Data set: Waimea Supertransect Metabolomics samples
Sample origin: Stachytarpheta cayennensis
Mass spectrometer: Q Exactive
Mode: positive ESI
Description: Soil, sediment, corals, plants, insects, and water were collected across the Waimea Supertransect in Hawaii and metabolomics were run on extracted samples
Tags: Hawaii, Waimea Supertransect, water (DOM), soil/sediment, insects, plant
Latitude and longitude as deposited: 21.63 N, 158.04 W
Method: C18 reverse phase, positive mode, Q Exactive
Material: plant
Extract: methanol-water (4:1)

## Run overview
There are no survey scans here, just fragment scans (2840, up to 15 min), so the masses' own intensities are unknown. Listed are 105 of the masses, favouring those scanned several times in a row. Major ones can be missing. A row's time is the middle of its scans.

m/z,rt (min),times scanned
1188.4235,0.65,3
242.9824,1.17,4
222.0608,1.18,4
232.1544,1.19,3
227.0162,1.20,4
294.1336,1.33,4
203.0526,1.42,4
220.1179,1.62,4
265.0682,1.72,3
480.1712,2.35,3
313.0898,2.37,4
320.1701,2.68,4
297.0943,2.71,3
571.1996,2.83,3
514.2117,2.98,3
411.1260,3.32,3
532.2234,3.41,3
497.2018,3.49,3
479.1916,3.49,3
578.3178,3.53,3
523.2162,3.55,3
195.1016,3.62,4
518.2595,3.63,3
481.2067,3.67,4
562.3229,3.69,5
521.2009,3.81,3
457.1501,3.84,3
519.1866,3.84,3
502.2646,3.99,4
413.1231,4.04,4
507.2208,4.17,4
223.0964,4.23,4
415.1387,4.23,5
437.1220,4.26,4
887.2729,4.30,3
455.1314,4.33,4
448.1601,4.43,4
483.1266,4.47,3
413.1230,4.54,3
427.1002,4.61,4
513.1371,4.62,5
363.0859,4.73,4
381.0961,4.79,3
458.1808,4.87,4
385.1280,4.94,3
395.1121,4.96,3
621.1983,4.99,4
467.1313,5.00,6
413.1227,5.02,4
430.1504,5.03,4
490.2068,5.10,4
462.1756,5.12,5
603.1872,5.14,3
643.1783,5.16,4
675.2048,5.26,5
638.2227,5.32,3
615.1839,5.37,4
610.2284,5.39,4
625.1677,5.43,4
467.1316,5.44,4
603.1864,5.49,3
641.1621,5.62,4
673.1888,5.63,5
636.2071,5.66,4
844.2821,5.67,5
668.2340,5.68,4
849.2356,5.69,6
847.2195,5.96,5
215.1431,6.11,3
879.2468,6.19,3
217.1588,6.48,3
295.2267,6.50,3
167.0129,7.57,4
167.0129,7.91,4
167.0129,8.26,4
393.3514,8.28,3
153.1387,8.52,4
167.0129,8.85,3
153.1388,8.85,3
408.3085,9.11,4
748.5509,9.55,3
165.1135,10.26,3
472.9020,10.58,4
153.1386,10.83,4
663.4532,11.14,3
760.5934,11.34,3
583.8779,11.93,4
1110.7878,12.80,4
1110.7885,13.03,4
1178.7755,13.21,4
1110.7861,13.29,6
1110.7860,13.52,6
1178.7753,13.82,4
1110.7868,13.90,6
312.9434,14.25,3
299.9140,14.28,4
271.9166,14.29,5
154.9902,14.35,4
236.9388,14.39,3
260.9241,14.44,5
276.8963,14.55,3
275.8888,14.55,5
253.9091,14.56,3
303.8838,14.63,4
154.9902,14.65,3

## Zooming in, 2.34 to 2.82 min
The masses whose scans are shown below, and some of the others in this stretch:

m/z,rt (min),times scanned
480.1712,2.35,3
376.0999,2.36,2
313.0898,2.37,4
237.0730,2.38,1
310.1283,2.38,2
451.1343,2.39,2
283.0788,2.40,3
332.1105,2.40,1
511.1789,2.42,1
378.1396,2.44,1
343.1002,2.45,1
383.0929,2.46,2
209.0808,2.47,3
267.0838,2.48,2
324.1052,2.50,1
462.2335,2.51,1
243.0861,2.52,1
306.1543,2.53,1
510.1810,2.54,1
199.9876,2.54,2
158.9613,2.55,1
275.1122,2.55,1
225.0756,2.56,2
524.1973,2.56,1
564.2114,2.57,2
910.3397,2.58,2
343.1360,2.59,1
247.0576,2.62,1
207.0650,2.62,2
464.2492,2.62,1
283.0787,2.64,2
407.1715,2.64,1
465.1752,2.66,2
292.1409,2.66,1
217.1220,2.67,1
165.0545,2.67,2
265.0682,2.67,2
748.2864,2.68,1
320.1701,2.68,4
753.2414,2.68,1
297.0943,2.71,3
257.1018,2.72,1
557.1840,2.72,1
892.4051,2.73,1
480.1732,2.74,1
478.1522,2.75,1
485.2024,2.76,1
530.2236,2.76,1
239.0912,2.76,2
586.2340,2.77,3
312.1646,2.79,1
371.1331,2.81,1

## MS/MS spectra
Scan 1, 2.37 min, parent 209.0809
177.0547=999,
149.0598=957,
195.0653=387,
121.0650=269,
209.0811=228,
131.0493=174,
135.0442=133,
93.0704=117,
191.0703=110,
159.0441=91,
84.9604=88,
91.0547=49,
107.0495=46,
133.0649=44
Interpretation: Ion formula C11H13O4+; adduct and structure open.
Annotated peaks: 91.0547 C7H7+ (C4H6O4 lost); 93.0704 C7H9+ (C4H4O4 lost); 107.0495 C7H7O+ (C4H6O3 lost); 121.0650 C8H9O+ (C3H4O3 lost); 131.0493 C9H7O+ (C2H6O3 lost); 133.0649 C9H9O+ (C2H4O3 lost); 135.0442 C8H7O2+ (C3H6O2 lost); 149.0598 C9H9O2+ (C2H4O2 lost); 159.0441 C10H7O2+; 177.0547 C10H9O3+ (CH4O lost); 191.0703 C11H11O3+ (H2O lost); 195.0653 C10H11O4+ (CH2 lost); 209.0811 precursor

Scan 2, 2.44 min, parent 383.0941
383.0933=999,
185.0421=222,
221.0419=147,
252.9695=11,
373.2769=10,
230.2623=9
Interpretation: Precursor loses C6H10O5 to 221.0419. Tentative formulas, best first: C13H23N2O7S2+, score 0.10.

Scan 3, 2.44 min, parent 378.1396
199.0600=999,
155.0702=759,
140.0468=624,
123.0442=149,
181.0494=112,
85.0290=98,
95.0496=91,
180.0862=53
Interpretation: [M+NH4]+ of C15H20O10: Glucosyringic acid, COc1cc(C(=O)O)cc(OC)c1OC1OC(CO)C(O)C(O)C1O, or an isomer much like it.
Annotated peaks: 85.0290 C4H5O2+; 95.0496 C6H7O+; 123.0442 C7H7O2+; 140.0468 C7H8O3+•; 155.0702 C8H11O3+; 180.0862 C6H14NO5+ (C9H10O5 lost); 181.0494 C9H9O4+ (C6H15NO6 lost); 199.0600 C9H11O5+ (C6H13NO5 lost)
Chance of each structure for C15H20O10 [M+NH4]+: Glucosyringic acid, COc1cc(C(=O)O)cc(OC)c1OC1OC(CO)C(O)C(O)C1O 40%; Benzoic acid + 1O, 2MeO, O-Hex, COc1cc(C(=O)OC2OC(CO)C(O)C(O)C2O)cc(OC)c1O 12%; none of these 48%

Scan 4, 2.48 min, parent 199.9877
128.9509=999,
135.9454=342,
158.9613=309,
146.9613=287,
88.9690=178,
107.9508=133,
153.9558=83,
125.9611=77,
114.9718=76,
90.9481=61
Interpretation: Likely inorganic or metal-containing ion.

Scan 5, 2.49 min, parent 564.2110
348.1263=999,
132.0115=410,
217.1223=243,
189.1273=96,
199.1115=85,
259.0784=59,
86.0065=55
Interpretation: Tentative formulas, best first: C24H38NO12S+, score 0.08.

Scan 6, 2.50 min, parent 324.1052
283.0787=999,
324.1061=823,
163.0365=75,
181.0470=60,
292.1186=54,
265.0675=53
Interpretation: Ion formula C13H19NNaO7+; adduct and structure open. This ion alone may not settle the call.
Annotated peaks: 163.0365 C7H8NaO3+ (C6H11NO4 lost); 181.0470 C7H10NaO4+ (C6H9NO3 lost); 283.0787 C11H16NaO7+ (C2H3N lost); 324.1061 precursor

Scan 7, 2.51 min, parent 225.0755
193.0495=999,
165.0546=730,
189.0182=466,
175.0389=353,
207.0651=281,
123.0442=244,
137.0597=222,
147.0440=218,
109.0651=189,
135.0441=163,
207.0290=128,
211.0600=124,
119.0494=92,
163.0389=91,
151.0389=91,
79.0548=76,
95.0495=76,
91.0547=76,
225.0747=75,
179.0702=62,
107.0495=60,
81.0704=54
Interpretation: Likely formula C11H12O5 ([M+H]+, ion C11H13O5+).
Annotated peaks: 79.0548 C6H7+ (C5H6O5 lost); 81.0704 C6H9+ (C5H4O5 lost); 91.0547 C7H7+ (C4H6O5 lost); 95.0495 C6H7O+ (C5H6O4 lost); 107.0495 C7H7O+ (C4H6O4 lost); 109.0651 C7H9O+ (C4H4O4 lost); 119.0494 C8H7O+ (C3H6O4 lost); 123.0442 C7H7O2+ (C4H6O3 lost); 135.0441 C8H7O2+ (C3H6O3 lost); 137.0597 C8H9O2+ (C3H4O3 lost); 147.0440 C9H7O2+ (C2H6O3 lost); 151.0389 C8H7O3+ (C3H6O2 lost); 163.0389 C9H7O3+ (C2H6O2 lost); 165.0546 C9H9O3+ (C2H4O2 lost); 175.0389 C10H7O3+; 179.0702 C10H11O3+ (CH2O2 lost); 193.0495 C10H9O4+ (CH4O lost); 207.0651 C11H11O4+ (H2O lost); 211.0600 C10H11O5+ (CH2 lost); 225.0747 precursor
Chance of each structure for C11H12O5 [M+H]+: COC1OC(=O)c2c(O)c(C)c(O)c(C)c21 (in silico) 7%; COC(=O)C1=COC2OCC34OC3CC1C24 6%; COC(=O)c1c(C)cc(=O)c(O)c(O)c1C 4%; none of these 83%

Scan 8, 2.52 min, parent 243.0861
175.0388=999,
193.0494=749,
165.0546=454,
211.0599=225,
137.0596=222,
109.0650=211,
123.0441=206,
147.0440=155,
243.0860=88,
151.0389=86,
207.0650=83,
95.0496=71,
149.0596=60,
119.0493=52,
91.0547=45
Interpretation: Ion formula C11H15O6+; adduct and structure open.
Annotated peaks: 91.0547 C7H7+ (C4H8O6 lost); 95.0496 C6H7O+ (C5H8O5 lost); 109.0650 C7H9O+ (C4H6O5 lost); 119.0493 C8H7O+ (C3H8O5 lost); 123.0441 C7H7O2+ (C4H8O4 lost); 137.0596 C8H9O2+ (C3H6O4 lost); 147.0440 C9H7O2+; 149.0596 C9H9O2+ (C2H6O4 lost); 151.0389 C8H7O3+ (C3H8O3 lost); 165.0546 C9H9O3+ (C2H6O3 lost); 175.0388 C10H7O3+; 193.0494 C10H9O4+; 207.0650 C11H11O4+ (2 H2O lost); 211.0599 C10H11O5+ (CH4O lost); 243.0860 precursor

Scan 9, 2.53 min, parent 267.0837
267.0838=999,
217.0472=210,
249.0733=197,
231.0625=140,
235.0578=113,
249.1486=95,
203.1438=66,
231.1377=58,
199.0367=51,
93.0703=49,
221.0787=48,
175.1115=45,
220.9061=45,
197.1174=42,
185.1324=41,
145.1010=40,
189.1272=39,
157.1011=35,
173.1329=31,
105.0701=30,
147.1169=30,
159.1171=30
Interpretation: Ion formula C11H16NaO6+; adduct and structure open.
Annotated peaks: 93.0703 C7H9+ (C4H7NaO6 lost); 105.0701 C8H9+ (C3H7NaO6 lost); 221.0787 C10H14NaO4+ (CH2O2 lost); 235.0578 C10H12NaO5+ (CH4O lost); 249.0733 C11H14NaO5+ (H2O lost); 267.0838 precursor

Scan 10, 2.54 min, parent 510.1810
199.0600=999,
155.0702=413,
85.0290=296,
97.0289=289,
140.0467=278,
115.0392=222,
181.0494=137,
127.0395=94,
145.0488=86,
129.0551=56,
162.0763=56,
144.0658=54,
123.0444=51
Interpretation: Likely formula C20H28O14 ([M+NH4]+, ion C20H32NO14+).
Annotated peaks: 85.0290 C4H5O2+; 97.0289 C5H5O2+; 115.0392 C5H7O3+; 123.0444 C7H7O2+; 127.0395 C6H7O3+; 129.0551 C6H9O3+; 140.0467 C7H8O3+•; 145.0488 C6H9O4+; 155.0702 C8H11O3+; 162.0763 C6H12NO4+; 181.0494 C9H9O4+; 199.0600 C9H11O5+
Chance of each structure for C20H28O14 [M+NH4]+: COc1cc(C(=O)O)cc(OC)c1OC1OC(COC2OCC(O)C(O)C2O)C(O)C(O)C1O (in silico) 7%; COc1cc(C(=O)OC2OC(COC3OCC(O)C(O)C3O)C(O)C(O)C2O)cc(OC)c1O (in silico) 5%; none of these 88%

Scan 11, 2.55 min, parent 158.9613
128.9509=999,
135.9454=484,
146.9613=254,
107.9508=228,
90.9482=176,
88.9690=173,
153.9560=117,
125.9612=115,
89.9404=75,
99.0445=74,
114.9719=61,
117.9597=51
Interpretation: Likely salt cluster ion.

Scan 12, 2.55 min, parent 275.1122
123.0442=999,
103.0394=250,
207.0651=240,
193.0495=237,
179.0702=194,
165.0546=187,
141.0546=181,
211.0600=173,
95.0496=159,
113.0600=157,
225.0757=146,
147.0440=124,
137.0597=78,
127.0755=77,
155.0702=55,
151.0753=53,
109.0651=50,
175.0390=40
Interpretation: Likely formula C12H18O7 ([M+H]+, ion C12H19O7+).
Annotated peaks: 95.0496 C6H7O+ (C6H12O6 lost); 103.0394 C4H7O3+ (C8H12O4 lost); 109.0651 C7H9O+ (C5H10O6 lost); 113.0600 C6H9O2+ (C6H10O5 lost); 123.0442 C7H7O2+ (C5H12O5 lost); 127.0755 C7H11O2+ (C5H8O5 lost); 137.0597 C8H9O2+ (C4H10O5 lost); 141.0546 C7H9O3+ (C5H10O4 lost); 147.0440 C9H7O2+; 151.0753 C9H11O2+ (C3H8O5 lost); 155.0702 C8H11O3+ (C4H8O4 lost); 165.0546 C9H9O3+; 175.0390 C10H7O3+; 179.0702 C10H11O3+; 193.0495 C10H9O4+; 207.0651 C11H11O4+; 211.0600 C10H11O5+; 225.0757 C11H13O5+

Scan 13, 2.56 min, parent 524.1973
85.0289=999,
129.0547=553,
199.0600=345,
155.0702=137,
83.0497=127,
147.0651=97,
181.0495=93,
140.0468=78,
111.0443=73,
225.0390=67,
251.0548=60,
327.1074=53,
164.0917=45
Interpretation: Likely formula C21H30O14 ([M+NH4]+, ion C21H34NO14+).
Annotated peaks: 83.0497 C5H7O+; 85.0289 C4H5O2+; 111.0443 C6H7O2+; 129.0547 C6H9O3+; 147.0651 C6H11O4+; 155.0702 C8H11O3+; 164.0917 C6H14NO4+; 181.0495 C9H9O4+; 199.0600 C9H11O5+; 225.0390 C10H9O6+; 251.0548 C12H11O6+; 327.1074 C15H19O8+ (C6H15NO6 lost)

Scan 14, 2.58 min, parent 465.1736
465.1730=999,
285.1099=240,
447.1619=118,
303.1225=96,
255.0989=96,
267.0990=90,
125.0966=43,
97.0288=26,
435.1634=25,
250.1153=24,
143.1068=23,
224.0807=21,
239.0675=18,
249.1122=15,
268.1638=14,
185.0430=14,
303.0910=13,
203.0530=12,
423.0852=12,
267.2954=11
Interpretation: Likely formula C21H30O10 ([M+Na]+, ion C21H30NaO10+).
Annotated peaks: 97.0288 C5H5O2+; 125.0966 C8H13O+; 143.1068 C8H15O2+; 185.0430 C6H10NaO5+; 203.0530 C6H12NaO6+; 239.0675 C13H12NaO3+; 249.1122 C14H17O4+; 255.0989 C14H16NaO3+; 267.0990 C15H16NaO3+ (C6H14O7 lost); 285.1099 C15H18NaO4+ (C6H12O6 lost); 303.1225 C17H19O5+; 435.1634 C20H28NaO9+ (CH2O lost); 447.1619 C21H28NaO9+ (H2O lost); 465.1730 precursor

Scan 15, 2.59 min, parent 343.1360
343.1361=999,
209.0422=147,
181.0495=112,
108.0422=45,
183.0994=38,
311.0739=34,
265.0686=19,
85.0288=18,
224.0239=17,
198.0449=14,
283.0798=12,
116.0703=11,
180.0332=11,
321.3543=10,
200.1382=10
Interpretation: Ion formula probably C14H24NaO8+.
Annotated peaks: 85.0288 C4H5O2+; 181.0495 C9H9O4+; 183.0994 C8H16NaO3+ (C6H8O5 lost); 209.0422 C8H10NaO5+ (C6H14O3 lost); 283.0798 C11H16NaO7+ (C3H8O lost); 343.1361 precursor

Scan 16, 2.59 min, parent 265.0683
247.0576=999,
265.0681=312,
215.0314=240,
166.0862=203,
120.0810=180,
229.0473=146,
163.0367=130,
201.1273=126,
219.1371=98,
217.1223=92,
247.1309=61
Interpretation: Precursor loses H2O to 247.0576, 2 H2O to 229.0473. Tentative formulas, best first: C9H17N2O3S2+, score 0.46; C11H14NaO6+, score 0.17.

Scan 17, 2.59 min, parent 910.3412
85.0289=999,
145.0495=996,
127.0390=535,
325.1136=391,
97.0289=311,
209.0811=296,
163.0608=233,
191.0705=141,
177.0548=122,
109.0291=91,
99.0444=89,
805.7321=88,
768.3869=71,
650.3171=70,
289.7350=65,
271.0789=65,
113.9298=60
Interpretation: Likely formula C35H56O26 ([M+NH4]+, ion C35H60NO26+).
Annotated peaks: 85.0289 C4H5O2+; 97.0289 C5H5O2+; 99.0444 C5H7O2+; 109.0291 C6H5O2+; 127.0390 C6H7O3+; 145.0495 C6H9O4+; 163.0608 C6H11O5+; 177.0548 C10H9O3+; 191.0705 C11H11O3+; 209.0811 C11H13O4+; 325.1136 C12H21O10+; 650.3171 C33H48NO12+

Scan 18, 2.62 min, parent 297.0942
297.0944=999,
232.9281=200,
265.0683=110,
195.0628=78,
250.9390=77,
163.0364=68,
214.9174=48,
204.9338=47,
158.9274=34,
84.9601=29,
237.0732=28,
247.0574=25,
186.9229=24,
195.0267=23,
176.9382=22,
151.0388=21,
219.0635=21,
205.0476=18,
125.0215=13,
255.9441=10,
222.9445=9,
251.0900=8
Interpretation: Likely formula C12H18O7 ([M+Na]+, ion C12H18NaO7+).

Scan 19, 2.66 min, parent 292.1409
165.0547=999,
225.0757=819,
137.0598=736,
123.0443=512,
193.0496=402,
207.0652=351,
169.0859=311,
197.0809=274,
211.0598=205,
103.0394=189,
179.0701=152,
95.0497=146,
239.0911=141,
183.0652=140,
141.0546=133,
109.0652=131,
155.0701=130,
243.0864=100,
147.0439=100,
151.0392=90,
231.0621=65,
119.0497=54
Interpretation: By mass alone: 141.0546 C7H9O3+, 109.0652 C7H9O+, 103.0394 C4H7O3+, 95.0497 C6H7O+.

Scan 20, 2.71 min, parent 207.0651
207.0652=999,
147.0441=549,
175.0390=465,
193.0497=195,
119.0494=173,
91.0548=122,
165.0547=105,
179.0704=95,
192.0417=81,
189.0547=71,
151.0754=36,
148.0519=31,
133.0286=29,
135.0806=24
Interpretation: Ion formula C11H11O4+; adduct and structure open.
Annotated peaks: 91.0548 C7H7+ (C4H4O4 lost); 119.0494 C8H7O+ (C3H4O3 lost); 133.0286 C8H5O2+ (C3H6O2 lost); 135.0806 C9H11O+ (C2O3 lost); 147.0441 C9H7O2+ (C2H4O2 lost); 151.0754 C9H11O2+ (C2O2 lost); 165.0547 C9H9O3+ (C2H2O lost); 175.0390 C10H7O3+ (CH4O lost); 179.0704 C10H11O3+ (CO lost); 189.0547 C11H9O3+ (H2O lost); 192.0417 C10H8O4+•; 193.0497 C10H9O4+ (CH2 lost); 207.0652 precursor

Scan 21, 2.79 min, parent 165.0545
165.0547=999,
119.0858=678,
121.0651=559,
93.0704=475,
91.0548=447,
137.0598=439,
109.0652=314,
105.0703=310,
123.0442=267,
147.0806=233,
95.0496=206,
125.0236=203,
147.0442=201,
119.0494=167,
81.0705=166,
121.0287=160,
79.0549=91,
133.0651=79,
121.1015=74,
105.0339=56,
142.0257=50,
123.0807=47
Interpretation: Ion formula C9H9O3+; adduct and structure open. May be an in-source fragment.
Annotated peaks: 79.0549 C6H7+ (C3H2O3 lost); 81.0705 C6H9+ (C3O3 lost); 91.0548 C7H7+ (C2H2O3 lost); 93.0704 C7H9+ (C2O3 lost); 95.0496 C6H7O+ (C3H2O2 lost); 105.0339 C7H5O+ (C2H4O2 lost); 109.0652 C7H9O+ (C2O2 lost); 119.0494 C8H7O+ (CH2O2 lost); 121.0287 C7H5O2+ (C2H4O lost); 121.0651 C8H9O+ (CO2 lost); 123.0442 C7H7O2+ (C2H2O lost); 125.0236 C6H5O3+ (C3H4 lost); 137.0598 C8H9O2+ (CO lost); 147.0442 C9H7O2+ (H2O lost); 165.0547 precursor

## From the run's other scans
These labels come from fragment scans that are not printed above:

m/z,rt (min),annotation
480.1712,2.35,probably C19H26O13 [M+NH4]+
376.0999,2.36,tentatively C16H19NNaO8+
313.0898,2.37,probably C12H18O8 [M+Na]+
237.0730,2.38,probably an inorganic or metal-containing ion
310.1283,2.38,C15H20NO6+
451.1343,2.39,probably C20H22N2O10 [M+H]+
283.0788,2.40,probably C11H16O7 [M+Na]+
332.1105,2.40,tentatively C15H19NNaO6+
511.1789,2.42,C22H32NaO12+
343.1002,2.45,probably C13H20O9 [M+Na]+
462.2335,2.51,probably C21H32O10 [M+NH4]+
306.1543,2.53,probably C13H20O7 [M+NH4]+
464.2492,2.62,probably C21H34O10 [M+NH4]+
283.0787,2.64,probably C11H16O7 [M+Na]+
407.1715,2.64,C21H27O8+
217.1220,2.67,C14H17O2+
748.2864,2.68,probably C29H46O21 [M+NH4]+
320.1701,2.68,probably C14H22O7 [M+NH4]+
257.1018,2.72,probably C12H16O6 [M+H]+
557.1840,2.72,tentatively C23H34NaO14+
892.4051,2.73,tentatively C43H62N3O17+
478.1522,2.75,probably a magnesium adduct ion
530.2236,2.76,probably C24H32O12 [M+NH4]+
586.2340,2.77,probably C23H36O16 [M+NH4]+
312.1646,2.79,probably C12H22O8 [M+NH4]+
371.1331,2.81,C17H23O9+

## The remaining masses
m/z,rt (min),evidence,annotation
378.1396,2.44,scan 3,"Glucosyringic acid or an isomer, C15H20O10 [M+NH4]+"
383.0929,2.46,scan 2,unknown
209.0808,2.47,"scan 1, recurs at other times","C11H13O4+ (perhaps background, or a peak's tail)"
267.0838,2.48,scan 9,C11H16NaO6+
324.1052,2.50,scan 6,probably C13H19NNaO7+
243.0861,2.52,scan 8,C11H15O6+
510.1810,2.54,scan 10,probably C20H28O14 [M+NH4]+
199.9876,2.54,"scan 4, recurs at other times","probably an inorganic or metal-containing ion (perhaps background, or a peak's tail)"
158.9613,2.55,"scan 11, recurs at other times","probably a salt cluster ion (perhaps background, or a peak's tail)"
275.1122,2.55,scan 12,probably C12H18O7 [M+H]+
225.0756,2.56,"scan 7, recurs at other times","probably C11H12O5 [M+H]+ (perhaps background, or a peak's tail)"
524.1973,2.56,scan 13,probably C21H30O14 [M+NH4]+
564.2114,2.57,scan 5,unknown
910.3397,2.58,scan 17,probably C35H56O26 [M+NH4]+
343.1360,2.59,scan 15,tentatively C14H24NaO8+
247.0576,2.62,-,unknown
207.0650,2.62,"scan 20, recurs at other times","C11H11O4+ (perhaps background, or a peak's tail)"
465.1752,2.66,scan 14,probably C21H30O10 [M+Na]+
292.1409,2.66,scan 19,unknown
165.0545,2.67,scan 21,C9H9O3+
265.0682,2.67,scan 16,unknown
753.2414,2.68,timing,probably [M+Na]+ of the molecule that gives 748.2864 (C29H46O21)
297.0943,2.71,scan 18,probably C12H18O7 [M+Na]+
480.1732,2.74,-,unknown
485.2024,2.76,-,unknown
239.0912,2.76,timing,probably [M+H-H2O]+ of the molecule that gives 257.1018 (C12H16O6)

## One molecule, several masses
- At 2.68 min, 2 masses probably come from one molecule, C29H46O21: 748.2864 [M+NH4]+ and 753.2414 [M+Na]+.
- At 2.72 min, 2 masses probably come from one molecule, C12H16O6: 257.1018 [M+H]+ and 239.0912 [M+H-H2O]+.